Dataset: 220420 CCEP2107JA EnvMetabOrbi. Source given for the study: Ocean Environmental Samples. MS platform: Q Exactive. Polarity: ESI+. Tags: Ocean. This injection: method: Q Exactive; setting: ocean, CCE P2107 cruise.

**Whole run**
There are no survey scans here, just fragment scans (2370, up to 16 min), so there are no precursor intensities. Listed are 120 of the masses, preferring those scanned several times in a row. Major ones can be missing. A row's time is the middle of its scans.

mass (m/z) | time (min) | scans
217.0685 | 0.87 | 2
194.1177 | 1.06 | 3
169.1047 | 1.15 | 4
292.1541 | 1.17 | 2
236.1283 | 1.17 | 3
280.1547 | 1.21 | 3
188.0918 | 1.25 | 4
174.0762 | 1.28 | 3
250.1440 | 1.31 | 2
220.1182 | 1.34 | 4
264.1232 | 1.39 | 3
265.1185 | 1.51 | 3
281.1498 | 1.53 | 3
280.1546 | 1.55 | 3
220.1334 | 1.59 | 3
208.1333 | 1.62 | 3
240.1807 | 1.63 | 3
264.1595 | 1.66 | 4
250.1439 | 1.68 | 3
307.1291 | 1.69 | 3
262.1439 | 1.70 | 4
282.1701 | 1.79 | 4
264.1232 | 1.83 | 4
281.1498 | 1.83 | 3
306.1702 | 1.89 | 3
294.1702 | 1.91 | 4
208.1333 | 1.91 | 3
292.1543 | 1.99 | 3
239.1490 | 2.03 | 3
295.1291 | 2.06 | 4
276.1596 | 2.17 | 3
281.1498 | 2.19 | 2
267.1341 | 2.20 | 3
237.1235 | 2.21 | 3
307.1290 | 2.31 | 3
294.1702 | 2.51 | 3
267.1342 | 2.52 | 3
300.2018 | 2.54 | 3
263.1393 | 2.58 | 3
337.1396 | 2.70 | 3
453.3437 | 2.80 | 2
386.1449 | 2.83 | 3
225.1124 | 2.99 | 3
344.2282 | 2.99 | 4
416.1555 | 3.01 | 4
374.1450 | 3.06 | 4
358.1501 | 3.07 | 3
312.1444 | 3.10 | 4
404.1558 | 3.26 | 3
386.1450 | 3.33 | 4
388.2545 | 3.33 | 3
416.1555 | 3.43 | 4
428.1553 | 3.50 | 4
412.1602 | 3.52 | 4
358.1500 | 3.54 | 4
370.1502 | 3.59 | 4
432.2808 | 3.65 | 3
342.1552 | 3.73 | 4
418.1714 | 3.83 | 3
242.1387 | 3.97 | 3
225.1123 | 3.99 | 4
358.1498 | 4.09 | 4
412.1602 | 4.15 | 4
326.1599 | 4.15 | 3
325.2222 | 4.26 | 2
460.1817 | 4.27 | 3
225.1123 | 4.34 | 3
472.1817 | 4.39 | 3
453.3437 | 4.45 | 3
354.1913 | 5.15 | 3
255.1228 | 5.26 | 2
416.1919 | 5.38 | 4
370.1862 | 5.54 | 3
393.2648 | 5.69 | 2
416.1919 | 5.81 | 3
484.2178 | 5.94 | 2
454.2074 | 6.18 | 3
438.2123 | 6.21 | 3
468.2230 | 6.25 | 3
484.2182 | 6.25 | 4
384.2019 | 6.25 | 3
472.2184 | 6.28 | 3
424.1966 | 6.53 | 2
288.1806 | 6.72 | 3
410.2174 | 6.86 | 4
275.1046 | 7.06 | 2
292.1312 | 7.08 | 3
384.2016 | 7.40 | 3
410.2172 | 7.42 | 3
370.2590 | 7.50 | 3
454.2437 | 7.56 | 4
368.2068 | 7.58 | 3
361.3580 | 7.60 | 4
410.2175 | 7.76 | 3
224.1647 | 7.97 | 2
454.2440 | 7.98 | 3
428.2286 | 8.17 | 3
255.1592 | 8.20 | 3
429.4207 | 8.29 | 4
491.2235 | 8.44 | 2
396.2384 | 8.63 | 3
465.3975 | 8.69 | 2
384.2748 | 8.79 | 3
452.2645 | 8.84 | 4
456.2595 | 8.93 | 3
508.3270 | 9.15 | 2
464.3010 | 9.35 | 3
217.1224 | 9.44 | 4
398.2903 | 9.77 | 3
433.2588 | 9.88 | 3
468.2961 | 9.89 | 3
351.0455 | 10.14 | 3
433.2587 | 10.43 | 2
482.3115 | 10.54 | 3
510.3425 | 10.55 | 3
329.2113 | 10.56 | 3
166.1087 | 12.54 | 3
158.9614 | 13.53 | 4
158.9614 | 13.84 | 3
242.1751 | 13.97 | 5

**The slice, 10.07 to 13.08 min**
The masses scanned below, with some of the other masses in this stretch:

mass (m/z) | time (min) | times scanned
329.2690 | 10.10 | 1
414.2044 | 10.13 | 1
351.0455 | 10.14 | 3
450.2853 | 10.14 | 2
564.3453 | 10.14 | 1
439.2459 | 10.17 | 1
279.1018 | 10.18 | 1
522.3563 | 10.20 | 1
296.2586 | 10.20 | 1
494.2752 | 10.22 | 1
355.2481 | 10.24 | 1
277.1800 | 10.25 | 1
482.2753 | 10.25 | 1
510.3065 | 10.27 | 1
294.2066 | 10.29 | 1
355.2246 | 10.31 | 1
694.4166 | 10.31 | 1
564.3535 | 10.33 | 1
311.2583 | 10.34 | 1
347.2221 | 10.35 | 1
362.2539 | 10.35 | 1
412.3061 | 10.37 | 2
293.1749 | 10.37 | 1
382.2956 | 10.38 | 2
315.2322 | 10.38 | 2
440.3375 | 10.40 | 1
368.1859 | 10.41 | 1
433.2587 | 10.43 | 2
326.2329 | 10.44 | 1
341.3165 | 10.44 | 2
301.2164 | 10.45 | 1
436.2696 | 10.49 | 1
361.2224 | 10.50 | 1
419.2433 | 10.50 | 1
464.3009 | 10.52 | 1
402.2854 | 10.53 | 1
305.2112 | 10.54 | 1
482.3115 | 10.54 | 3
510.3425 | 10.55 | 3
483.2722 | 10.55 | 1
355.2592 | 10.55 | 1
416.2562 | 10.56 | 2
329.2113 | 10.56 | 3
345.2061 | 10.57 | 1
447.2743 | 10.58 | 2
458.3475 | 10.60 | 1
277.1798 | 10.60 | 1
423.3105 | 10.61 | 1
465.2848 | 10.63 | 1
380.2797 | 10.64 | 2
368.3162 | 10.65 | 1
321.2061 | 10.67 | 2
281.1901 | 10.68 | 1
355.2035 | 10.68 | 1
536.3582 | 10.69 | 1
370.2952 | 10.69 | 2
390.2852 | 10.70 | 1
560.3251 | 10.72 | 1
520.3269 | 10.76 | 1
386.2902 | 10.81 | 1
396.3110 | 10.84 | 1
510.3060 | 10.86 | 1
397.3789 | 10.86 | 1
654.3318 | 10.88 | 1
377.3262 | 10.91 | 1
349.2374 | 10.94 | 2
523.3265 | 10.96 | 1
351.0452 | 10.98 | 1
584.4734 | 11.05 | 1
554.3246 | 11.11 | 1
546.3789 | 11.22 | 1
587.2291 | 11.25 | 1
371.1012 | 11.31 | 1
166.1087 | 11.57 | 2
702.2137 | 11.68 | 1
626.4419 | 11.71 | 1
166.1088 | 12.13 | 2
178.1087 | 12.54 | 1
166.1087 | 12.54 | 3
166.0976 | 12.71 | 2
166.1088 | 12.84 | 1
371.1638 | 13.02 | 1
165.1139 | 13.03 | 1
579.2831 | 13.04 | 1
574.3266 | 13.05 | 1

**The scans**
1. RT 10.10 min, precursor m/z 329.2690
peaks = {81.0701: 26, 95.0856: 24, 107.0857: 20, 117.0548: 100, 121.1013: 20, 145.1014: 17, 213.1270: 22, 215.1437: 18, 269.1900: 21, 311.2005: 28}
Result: Ion formula probably C19H37O4+.
Assigned peaks: 145.1014 = C11H13+ | 121.1013 = C9H13+ | 117.0548 = C5H9O3+ | 107.0857 = C8H11+ | 95.0856 = C7H11+ | 81.0701 = C6H9+

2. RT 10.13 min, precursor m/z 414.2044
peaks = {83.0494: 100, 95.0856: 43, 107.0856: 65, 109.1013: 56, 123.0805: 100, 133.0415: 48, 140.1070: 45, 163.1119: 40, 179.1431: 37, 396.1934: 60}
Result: Ion formula probably C21H33ClNO5+.
Assigned peaks: 396.1934 = C21H31ClNO4+ (H2O lost) | 179.1431 = C12H19O+ | 163.1119 = C11H15O+ | 140.1070 = C8H14NO+ | 133.0415 = C6H10ClO+ | 123.0805 = C8H11O+ | 109.1013 = C8H13+ | 107.0856 = C8H11+ | 95.0856 = C7H11+ | 83.0494 = C5H7O+

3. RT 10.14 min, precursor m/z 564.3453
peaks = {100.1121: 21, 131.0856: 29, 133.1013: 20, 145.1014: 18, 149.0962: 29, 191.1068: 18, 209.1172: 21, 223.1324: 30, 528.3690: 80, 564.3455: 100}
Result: Mass differences fit HCl to 528.3690. By mass alone: 149.0962 C10H13O+, 145.1014 C11H13+, 133.1013 C10H13+, 131.0856 C10H11+, 100.1121 C6H14N+.

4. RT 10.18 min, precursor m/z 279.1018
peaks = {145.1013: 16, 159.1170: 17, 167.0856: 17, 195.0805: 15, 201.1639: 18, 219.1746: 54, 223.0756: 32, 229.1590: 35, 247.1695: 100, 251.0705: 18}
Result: C18H15O3+; most likely C18H14O3 as [M+H]+. No structure assigned. Some main peaks are unassigned, so the spectrum may be mixed.

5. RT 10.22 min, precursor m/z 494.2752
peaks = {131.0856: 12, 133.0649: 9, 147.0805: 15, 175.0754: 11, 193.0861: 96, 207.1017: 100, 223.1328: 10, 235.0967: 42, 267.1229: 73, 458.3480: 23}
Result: Ion formula probably C26H40NO8+.
Assigned peaks: 267.1229 = C14H19O5+ | 235.0967 = C13H15O4+ | 223.1328 = C13H19O3+ | 207.1017 = C12H15O3+ | 193.0861 = C11H13O3+ | 175.0754 = C11H11O2+ | 147.0805 = C10H11O+ | 133.0649 = C9H9O+ | 131.0856 = C10H11+

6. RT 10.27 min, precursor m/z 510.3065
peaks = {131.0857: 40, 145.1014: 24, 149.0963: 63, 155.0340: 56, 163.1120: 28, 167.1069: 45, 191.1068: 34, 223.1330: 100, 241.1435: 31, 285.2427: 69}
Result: Ion formula probably C27H44NO8+.
Assigned peaks: 285.2427 = C17H33O3+ | 241.1435 = C13H21O4+ | 223.1330 = C13H19O3+ | 191.1068 = C12H15O2+ | 167.1069 = C10H15O2+ | 163.1120 = C11H15O+ | 155.0340 = C7H7O4+ | 149.0963 = C10H13O+ | 145.1014 = C11H13+ | 131.0857 = C10H11+

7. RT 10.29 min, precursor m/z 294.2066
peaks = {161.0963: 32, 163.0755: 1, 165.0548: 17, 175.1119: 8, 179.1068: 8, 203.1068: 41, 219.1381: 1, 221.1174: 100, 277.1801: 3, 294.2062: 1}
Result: The ion is C17H28NO3+. Class: Benzene and substituted derivatives.
Assigned peaks: 294.2062 = C17H28NO3+ (precursor) | 221.1174 = C13H17O3+ (C4H11N lost) | 179.1068 = C11H15O2+ (C6H13NO lost) | 175.1119 = C12H15O+ (C5H13NO2 lost) | 165.0548 = C9H9O3+ (C8H19N lost) | 161.0963 = C11H13O+ (C6H15NO2 lost)

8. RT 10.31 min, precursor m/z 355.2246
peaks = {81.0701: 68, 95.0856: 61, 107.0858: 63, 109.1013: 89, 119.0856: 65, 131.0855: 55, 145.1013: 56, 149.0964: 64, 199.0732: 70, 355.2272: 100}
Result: Candidate ion formulas, none certain: C16H36O6P+, score 0.71; C21H32NaO3+, score 0.25. The first would be C16H35O6P as [M+H]+. Under C16H36O6P+: fragments: 199.0732 C6H16O5P+, 149.0964 C10H13O+, 145.1013 C11H13+, 131.0855 C10H11+, 119.0856 C9H11+, 109.1013 C8H13+, 107.0858 C8H11+, 95.0856 C7H11+, 81.0701 C6H9+.

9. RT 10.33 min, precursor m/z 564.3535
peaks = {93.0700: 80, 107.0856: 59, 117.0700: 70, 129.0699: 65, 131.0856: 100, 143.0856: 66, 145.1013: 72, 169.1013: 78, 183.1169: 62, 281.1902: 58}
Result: Ion formula probably C31H50NO8+.
Assigned peaks: 281.1902 = C20H25O+ | 183.1169 = C14H15+ | 169.1013 = C13H13+ | 145.1013 = C11H13+ | 143.0856 = C11H11+ | 131.0856 = C10H11+ | 129.0699 = C10H9+ | 117.0700 = C9H9+ | 107.0856 = C8H11+ | 93.0700 = C7H9+

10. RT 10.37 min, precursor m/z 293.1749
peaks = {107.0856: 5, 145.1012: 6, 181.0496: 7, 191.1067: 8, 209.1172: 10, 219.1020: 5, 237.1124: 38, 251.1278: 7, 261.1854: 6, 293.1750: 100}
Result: C17H25O4+; most likely C17H24O4 as [M+H]+. No structure assigned.
Assigned peaks: 293.1750 = C17H25O4+ (precursor) | 251.1278 = C14H19O4+ (C3H6 lost) | 237.1124 = C13H17O4+ (C4H8 lost) | 219.1020 = C13H15O3+ (C4H10O lost) | 209.1172 = C12H17O3+ (C5H8O lost) | 191.1067 = C12H15O2+ (C5H10O2 lost) | 181.0496 = C9H9O4+ (C8H16 lost) | 145.1012 = C11H13+ (C6H12O4 lost) | 107.0856 = C8H11+ (C9H14O4 lost)

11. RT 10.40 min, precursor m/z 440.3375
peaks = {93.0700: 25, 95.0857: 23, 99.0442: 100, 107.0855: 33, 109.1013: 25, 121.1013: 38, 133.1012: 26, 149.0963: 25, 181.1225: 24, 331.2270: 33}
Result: C25H46NO5+; most likely C25H42O5 as [M+NH4]+. No structure assigned.
Assigned peaks: 181.1225 = C11H17O2+ | 149.0963 = C10H13O+ | 133.1012 = C10H13+ | 121.1013 = C9H13+ | 109.1013 = C8H13+ | 107.0855 = C8H11+ | 99.0442 = C5H7O2+ | 95.0857 = C7H11+ | 93.0700 = C7H9+

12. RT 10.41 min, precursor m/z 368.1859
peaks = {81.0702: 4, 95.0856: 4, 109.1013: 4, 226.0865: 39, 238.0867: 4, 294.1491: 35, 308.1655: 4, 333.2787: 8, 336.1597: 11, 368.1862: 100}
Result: C22H26NO4+; most likely C22H25NO4 as [M+H]+. No structure assigned.
Assigned peaks: 368.1862 = C22H26NO4+ (precursor) | 336.1597 = C21H22NO3+ (CH4O lost) | 308.1655 = C20H22NO2+ (C2H4O2 lost) | 294.1491 = C19H20NO2+ (C3H6O2 lost) | 238.0867 = C15H12NO2+ (C7H14O2 lost) | 226.0865 = C14H12NO2+ (C8H14O2 lost) | 109.1013 = C8H13+ | 95.0856 = C7H11+ | 81.0702 = C6H9+

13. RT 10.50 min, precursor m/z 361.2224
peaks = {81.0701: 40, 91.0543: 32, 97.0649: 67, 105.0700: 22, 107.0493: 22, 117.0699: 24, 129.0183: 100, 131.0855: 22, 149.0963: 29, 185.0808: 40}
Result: Tentatively Tributyl citrate, CCCCOC(=O)CC(O)(CC(=O)OCCCC)C(=O)OCCCC or a related isomer (C18H32O7, [M+H]+). A better scan would help confirm this.
Assigned peaks: 185.0808 = C9H13O4+ (C9H20O3 lost) | 149.0963 = C10H13O+ | 131.0855 = C10H11+ | 129.0183 = C5H5O4+ | 117.0699 = C9H9+ | 107.0493 = C7H7O+ | 105.0700 = C8H9+ | 97.0649 = C6H9O+ | 91.0543 = C7H7+ | 81.0701 = C6H9+

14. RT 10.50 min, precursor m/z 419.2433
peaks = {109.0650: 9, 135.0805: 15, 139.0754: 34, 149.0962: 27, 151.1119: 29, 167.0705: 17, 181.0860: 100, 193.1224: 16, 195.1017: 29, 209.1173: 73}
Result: C24H35O6+; most likely C24H34O6 as [M+H]+. No structure assigned.
Assigned peaks: 209.1173 = C12H17O3+ | 195.1017 = C11H15O3+ | 193.1224 = C12H17O2+ | 181.0860 = C10H13O3+ | 167.0705 = C9H11O3+ | 151.1119 = C10H15O+ | 149.0962 = C10H13O+ | 139.0754 = C8H11O2+ | 135.0805 = C9H11O+ | 109.0650 = C7H9O+

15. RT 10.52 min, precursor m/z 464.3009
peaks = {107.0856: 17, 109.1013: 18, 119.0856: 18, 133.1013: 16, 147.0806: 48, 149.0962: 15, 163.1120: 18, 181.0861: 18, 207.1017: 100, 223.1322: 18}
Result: The ion is C26H42NO6+.
Assigned peaks: 223.1322 = C13H19O3+ | 207.1017 = C12H15O3+ | 181.0861 = C10H13O3+ | 163.1120 = C11H15O+ | 149.0962 = C10H13O+ | 147.0806 = C10H11O+ | 133.1013 = C10H13+ | 119.0856 = C9H11+ | 109.1013 = C8H13+ | 107.0856 = C8H11+

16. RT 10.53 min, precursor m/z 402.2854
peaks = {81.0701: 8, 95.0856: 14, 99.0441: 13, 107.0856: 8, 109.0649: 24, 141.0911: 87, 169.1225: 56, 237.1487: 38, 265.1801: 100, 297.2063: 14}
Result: C21H40NO6+; most likely C21H36O6 as [M+NH4]+. No structure assigned.
Assigned peaks: 297.2063 = C17H29O4+ (C4H11NO2 lost) | 169.1225 = C10H17O2+ | 141.0911 = C8H13O2+ | 109.0649 = C7H9O+ | 107.0856 = C8H11+ | 99.0441 = C5H7O2+ | 95.0856 = C7H11+ | 81.0701 = C6H9+

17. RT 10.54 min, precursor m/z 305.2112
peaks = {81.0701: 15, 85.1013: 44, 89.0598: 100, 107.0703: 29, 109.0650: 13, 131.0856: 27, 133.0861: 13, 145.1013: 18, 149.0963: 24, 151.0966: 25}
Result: C19H29O3+; most likely C19H28O3 as [M+H]+. No structure assigned.
Assigned peaks: 149.0963 = C10H13O+ (C9H16O2 lost) | 145.1013 = C11H13+ (C8H16O3 lost) | 131.0856 = C10H11+ (C9H18O3 lost) | 109.0650 = C7H9O+ (C12H20O2 lost) | 107.0703 = C4H11O3+ (C15H18 lost) | 85.1013 = C6H13+ | 81.0701 = C6H9+

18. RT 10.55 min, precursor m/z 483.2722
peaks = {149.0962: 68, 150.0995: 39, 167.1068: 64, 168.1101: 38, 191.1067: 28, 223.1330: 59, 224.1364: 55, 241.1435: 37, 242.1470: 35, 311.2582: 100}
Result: C22H44O9P+; most likely C22H43O9P as [M+H]+. No structure assigned. Class: Glycerophospholipids.
Assigned peaks: 311.2582 = C19H35O3+ (C3H9O6P lost) | 241.1435 = C13H21O4+ | 223.1330 = C13H19O3+ | 191.1067 = C12H15O2+ | 167.1068 = C10H15O2+ | 149.0962 = C10H13O+

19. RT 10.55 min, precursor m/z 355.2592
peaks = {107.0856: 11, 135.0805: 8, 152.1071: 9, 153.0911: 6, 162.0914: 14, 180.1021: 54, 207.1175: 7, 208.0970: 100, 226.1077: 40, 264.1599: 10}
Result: C19H35N2O4+; most likely C19H31NO4 as [M+NH4]+. No structure assigned.
Assigned peaks: 226.1077 = C11H16NO4+ (C8H19N lost) | 180.1021 = C10H14NO2+ (C9H21NO2 lost) | 162.0914 = C10H12NO+ | 153.0911 = C9H13O2+ | 152.1071 = C9H14NO+ | 135.0805 = C9H11O+ | 107.0856 = C8H11+

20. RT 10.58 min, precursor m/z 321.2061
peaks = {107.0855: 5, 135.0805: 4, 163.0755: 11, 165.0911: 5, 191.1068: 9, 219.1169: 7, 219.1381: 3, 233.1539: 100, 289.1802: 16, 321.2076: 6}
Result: The ion is C19H29O4+.
Assigned peaks: 321.2076 = C19H29O4+ (precursor) | 289.1802 = C18H25O3+ (CH4O lost) | 233.1539 = C15H21O2+ (C4H8O2 lost) | 219.1169 = C17H15+ | 191.1068 = C12H15O2+ (C7H14O2 lost) | 165.0911 = C10H13O2+ (C9H16O2 lost) | 163.0755 = C10H11O2+ (C9H18O2 lost) | 107.0855 = C8H11+

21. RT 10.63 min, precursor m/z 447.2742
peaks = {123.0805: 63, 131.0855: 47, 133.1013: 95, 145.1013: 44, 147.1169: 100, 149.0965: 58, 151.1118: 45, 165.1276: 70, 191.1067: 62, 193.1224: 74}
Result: Tentatively CCC=CCC1C(=O)CCC1CC(=O)OCCOC(=O)CC1CCC(=O)C1CC=CCC or a related isomer (C26H38O6, [M+H]+).
Assigned peaks: 193.1224 = C12H17O2+ | 191.1067 = C12H15O2+ | 165.1276 = C11H17O+ | 151.1118 = C10H15O+ | 149.0965 = C10H13O+ | 147.1169 = C11H15+ | 145.1013 = C11H13+ | 133.1013 = C10H13+ | 131.0855 = C10H11+ | 123.0805 = C8H11O+

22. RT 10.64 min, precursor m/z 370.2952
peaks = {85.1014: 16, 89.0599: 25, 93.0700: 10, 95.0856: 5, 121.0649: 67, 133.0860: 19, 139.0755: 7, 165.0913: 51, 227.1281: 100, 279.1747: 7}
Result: C21H40NO4+; most likely C21H36O4 as [M+NH4]+. No structure assigned. Class: Phenol ethers.
Assigned peaks: 227.1281 = C12H19O4+ (C9H21N lost) | 165.0913 = C10H13O2+ | 139.0755 = C8H11O2+ | 121.0649 = C8H9O+ | 95.0856 = C7H11+ | 93.0700 = C7H9+ | 85.1014 = C6H13+
Possible structures for C21H36O4 [M+NH4]+ (probability): CCCCCCC(C)(C)c1ccc(OCCOCCOCCO)cc1 (0.29) | other (0.71)

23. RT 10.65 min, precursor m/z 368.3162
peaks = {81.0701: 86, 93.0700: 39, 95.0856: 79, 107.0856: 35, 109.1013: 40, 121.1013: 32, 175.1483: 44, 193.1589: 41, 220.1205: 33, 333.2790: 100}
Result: Tentatively the lipid FA 20:1 amide of glycine (C22H41NO3, [M+H]+).
Assigned peaks: 333.2790 = C22H37O2+ (H2O + NH3 lost) | 193.1589 = C13H21O+ (C9H21NO2 lost) | 175.1483 = C13H19+ | 121.1013 = C9H13+ | 109.1013 = C8H13+ | 107.0856 = C8H11+ | 95.0856 = C7H11+ | 93.0700 = C7H9+ | 81.0701 = C6H9+

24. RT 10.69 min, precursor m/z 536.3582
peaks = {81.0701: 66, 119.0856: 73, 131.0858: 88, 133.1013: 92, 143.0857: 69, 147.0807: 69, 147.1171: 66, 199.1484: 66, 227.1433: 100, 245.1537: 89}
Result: Ion formula probably C30H50NO7+.
Assigned peaks: 245.1537 = C16H21O2+ | 227.1433 = C16H19O+ | 199.1484 = C15H19+ | 147.1171 = C11H15+ | 147.0807 = C10H11O+ | 143.0857 = C11H11+ | 133.1013 = C10H13+ | 131.0858 = C10H11+ | 119.0856 = C9H11+ | 81.0701 = C6H9+

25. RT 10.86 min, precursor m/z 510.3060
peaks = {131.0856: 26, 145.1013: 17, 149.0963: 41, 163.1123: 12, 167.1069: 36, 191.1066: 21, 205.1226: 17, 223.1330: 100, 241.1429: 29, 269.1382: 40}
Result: Ion formula probably C27H44NO8+.
Assigned peaks: 269.1382 = C14H21O5+ | 241.1429 = C13H21O4+ | 223.1330 = C13H19O3+ | 205.1226 = C13H17O2+ | 191.1066 = C12H15O2+ | 167.1069 = C10H15O2+ | 163.1123 = C11H15O+ | 149.0963 = C10H13O+ | 145.1013 = C11H13+ | 131.0856 = C10H11+

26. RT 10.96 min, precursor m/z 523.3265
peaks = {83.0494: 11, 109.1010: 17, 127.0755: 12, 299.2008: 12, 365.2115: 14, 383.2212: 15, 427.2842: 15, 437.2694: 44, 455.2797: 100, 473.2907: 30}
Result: C29H47O8+; most likely C29H46O8 as [M+H]+. No structure assigned.
Assigned peaks: 473.2907 = C28H41O6+ | 455.2797 = C28H39O5+ | 437.2694 = C28H37O4+ | 427.2842 = C27H39O4+ | 299.2008 = C20H27O2+ | 127.0755 = C7H11O2+ | 109.1010 = C8H13+ | 83.0494 = C5H7O+

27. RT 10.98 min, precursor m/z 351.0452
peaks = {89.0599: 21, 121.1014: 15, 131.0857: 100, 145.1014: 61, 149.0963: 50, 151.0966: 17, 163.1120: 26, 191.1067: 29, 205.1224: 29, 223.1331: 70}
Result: By mass alone: 149.0963 C10H13O+, 145.1014 C11H13+, 131.0857 C10H11+, 121.1014 C9H13+, 89.0599 C4H9O2+. Possible markers: 89.0599 (polyethylene glycol unit).

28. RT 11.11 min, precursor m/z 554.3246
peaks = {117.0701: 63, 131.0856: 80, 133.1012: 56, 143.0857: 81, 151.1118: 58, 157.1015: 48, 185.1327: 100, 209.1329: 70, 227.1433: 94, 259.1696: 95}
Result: Candidate ion formulas, none certain: C29H49NO7P+, score 0.68. The first would be C29H48NO7P as [M+H]+. Under C29H49NO7P+: assigned product ions: 259.1696 C17H23O2+, 227.1433 C16H19O+, 209.1329 C16H17+, 185.1327 C14H17+, 157.1015 C12H13+, 151.1118 C10H15O+, 143.0857 C11H11+, 133.1012 C10H13+, 131.0856 C10H11+, 117.0701 C9H9+.

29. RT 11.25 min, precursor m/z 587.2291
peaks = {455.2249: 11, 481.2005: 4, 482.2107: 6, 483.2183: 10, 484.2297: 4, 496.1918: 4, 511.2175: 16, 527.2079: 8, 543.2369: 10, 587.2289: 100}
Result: C35H31N4O5+; most likely C35H30N4O5 as [M+H]+. No structure assigned. Class: Tetrapyrroles and derivatives.
Assigned peaks: 587.2289 = C35H31N4O5+ (precursor) | 527.2079 = C33H27N4O3+ (C2H4O2 lost) | 496.1918 = C34H26NO3+ (CH5N3O2 lost) | 481.2005 = C31H29O5+ (C4H2N4 lost) | 455.2249 = C33H29NO+•
Possible structures for C35H30N4O5 [M+H]+ (probability): C=CC1=C(C)c2cc3[nH]c(c(C=CC(=O)O)c3C)c3c4nc(cc5[nH]c(cc1n2)c(C)c5C=C)C(C)=C4C(=O)C3C(=O)OC (0.44) | other (0.56)

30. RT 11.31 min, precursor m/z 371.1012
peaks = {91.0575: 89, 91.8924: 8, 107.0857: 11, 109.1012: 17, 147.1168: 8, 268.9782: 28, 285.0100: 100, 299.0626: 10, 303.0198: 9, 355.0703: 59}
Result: By mass alone: 147.1168 C11H15+, 109.1012 C8H13+, 107.0857 C8H11+.

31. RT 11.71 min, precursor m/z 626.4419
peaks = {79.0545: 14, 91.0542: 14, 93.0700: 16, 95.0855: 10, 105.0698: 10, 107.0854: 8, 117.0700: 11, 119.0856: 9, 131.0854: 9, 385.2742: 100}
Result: Ion formula probably C38H60NO6+.
Assigned peaks: 385.2742 = C25H37O3+ | 131.0854 = C10H11+ | 119.0856 = C9H11+ | 117.0700 = C9H9+ | 107.0854 = C8H11+ | 105.0698 = C8H9+ | 95.0855 = C7H11+ | 93.0700 = C7H9+ | 91.0542 = C7H7+ | 79.0545 = C6H7+

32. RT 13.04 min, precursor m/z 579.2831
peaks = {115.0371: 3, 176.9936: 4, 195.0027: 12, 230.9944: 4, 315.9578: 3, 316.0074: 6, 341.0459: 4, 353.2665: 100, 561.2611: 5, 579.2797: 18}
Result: Tentatively the lipid SQMG 16:0 (C25H48O11S, [M+Na]+).
Assigned peaks: 579.2797 = C25H48NaO11S+ (precursor) | 353.2665 = C19H38NaO4+

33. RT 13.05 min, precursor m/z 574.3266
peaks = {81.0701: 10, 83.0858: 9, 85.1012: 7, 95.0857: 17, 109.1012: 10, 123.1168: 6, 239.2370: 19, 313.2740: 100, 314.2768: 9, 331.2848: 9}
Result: Elutes with scan 32, and together they fit one molecule, C25H48O11S, as [M+Na]+ there and [M+NH4]+ here. Tentatively the lipid SQMG 16:0 (C25H48O11S, [M+NH4]+).
Assigned peaks: 331.2848 = C19H39O4+ | 313.2740 = C19H37O3+ | 239.2370 = C16H31O+ | 123.1168 = C9H15+ | 109.1012 = C8H13+ | 95.0857 = C7H11+ | 85.1012 = C6H13+ | 83.0858 = C6H11+ | 81.0701 = C6H9+

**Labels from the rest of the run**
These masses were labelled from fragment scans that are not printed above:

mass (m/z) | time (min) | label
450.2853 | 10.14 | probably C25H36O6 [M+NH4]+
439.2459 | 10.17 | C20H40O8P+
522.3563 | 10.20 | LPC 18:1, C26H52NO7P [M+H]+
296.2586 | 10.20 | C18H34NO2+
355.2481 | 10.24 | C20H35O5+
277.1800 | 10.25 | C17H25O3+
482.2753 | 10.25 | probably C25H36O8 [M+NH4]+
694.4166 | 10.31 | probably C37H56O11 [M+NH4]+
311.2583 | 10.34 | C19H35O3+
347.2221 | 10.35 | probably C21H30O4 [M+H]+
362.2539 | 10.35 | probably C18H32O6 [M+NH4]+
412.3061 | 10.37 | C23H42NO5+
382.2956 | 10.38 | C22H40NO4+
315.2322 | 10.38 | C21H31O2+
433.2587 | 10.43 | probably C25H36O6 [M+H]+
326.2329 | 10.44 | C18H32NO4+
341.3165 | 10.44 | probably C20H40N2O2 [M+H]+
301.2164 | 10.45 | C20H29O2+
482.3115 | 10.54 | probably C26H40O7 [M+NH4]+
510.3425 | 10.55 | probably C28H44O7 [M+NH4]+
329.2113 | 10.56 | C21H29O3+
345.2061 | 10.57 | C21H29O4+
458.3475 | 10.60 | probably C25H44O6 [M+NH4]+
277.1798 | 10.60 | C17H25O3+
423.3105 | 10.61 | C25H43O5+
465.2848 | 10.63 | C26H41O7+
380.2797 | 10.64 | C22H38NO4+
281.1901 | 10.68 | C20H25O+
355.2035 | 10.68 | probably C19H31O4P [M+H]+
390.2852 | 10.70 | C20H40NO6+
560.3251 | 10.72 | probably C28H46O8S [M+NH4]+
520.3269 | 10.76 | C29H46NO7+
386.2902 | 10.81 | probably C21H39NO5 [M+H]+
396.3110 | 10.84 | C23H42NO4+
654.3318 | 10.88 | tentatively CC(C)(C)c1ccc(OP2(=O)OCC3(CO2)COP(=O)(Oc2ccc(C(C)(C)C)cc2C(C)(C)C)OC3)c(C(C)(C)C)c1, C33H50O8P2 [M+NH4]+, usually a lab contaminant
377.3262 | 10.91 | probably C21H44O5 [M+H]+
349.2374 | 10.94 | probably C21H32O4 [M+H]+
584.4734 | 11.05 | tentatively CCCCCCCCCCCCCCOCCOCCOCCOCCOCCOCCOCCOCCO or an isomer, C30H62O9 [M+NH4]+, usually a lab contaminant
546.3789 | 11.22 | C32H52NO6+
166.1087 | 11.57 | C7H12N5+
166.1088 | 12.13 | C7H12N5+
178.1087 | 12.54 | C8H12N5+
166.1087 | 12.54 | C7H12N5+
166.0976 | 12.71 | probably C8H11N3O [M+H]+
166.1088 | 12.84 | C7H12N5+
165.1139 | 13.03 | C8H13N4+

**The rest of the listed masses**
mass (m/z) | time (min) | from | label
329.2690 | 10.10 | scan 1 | tentatively C19H37O4+
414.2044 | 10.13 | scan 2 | tentatively C21H33ClNO5+
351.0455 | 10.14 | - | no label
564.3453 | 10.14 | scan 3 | no label
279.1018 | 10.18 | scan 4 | probably C18H14O3 [M+H]+ (the spectrum may be mixed)
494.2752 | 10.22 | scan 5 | tentatively C26H40NO8+
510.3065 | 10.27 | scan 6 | tentatively C27H44NO8+
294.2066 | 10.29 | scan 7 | C17H28NO3+
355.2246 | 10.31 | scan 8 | no label
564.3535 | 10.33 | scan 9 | tentatively C31H50NO8+
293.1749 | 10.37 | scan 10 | probably C17H24O4 [M+H]+
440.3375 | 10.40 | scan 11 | probably C25H42O5 [M+NH4]+
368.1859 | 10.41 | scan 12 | probably C22H25NO4 [M+H]+
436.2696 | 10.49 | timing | probably [M+NH4]+ of the molecule that gives 419.2433 (C24H34O6)
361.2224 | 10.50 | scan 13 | tentatively Tributyl citrate or an isomer, C18H32O7 [M+H]+, usually a lab contaminant
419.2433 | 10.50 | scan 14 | probably C24H34O6 [M+H]+
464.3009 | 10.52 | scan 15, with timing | probably [M+NH4]+ of the molecule that gives 447.2743 (C26H38O6)
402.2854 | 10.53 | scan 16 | probably C21H36O6 [M+NH4]+
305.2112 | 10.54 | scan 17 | probably C19H28O3 [M+H]+
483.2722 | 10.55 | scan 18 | probably C22H43O9P [M+H]+
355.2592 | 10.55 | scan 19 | probably C19H31NO4 [M+NH4]+
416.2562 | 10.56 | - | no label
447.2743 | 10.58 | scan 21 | tentatively CCC=CCC1C(=O)CCC1CC(=O)OCCOC(=O)CC1CCC(=O)C1CC=CCC or an isomer, C26H38O6 [M+H]+
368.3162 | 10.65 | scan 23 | tentatively FA 20:1 amide of glycine, C22H41NO3 [M+H]+
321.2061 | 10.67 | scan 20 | C19H29O4+
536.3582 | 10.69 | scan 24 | tentatively C30H50NO7+
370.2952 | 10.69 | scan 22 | probably C21H36O4 [M+NH4]+
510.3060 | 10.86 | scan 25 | tentatively C27H44NO8+
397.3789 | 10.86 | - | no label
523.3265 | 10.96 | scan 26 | probably C29H46O8 [M+H]+
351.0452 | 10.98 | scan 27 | no label
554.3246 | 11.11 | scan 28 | no label
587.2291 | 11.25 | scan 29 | probably C35H30N4O5 [M+H]+
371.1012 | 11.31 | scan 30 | no label
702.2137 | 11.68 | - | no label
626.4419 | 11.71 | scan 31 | tentatively C38H60NO6+
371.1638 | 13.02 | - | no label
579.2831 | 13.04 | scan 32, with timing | probably [M+Na]+ of the molecule that gives 574.3266 (tentatively SQMG 16:0)
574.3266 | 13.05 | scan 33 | tentatively SQMG 16:0, C25H48O11S [M+NH4]+

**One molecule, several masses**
- At 10.50 min, 2 masses probably come from one molecule, C24H34O6: 419.2433 [M+H]+ and 436.2696 [M+NH4]+.
- At 10.58 min, 2 masses probably come from one molecule, tentatively CCC=CCC1C(=O)CCC1CC(=O)OCCOC(=O)CC1CCC(=O)C1CC=CCC or an isomer (C26H38O6): 447.2743 [M+H]+ and 464.3009 [M+NH4]+.
- At 13.05 min, 2 masses probably come from one molecule, tentatively SQMG 16:0 (C25H48O11S): 574.3266 [M+NH4]+ and 579.2831 [M+Na]+.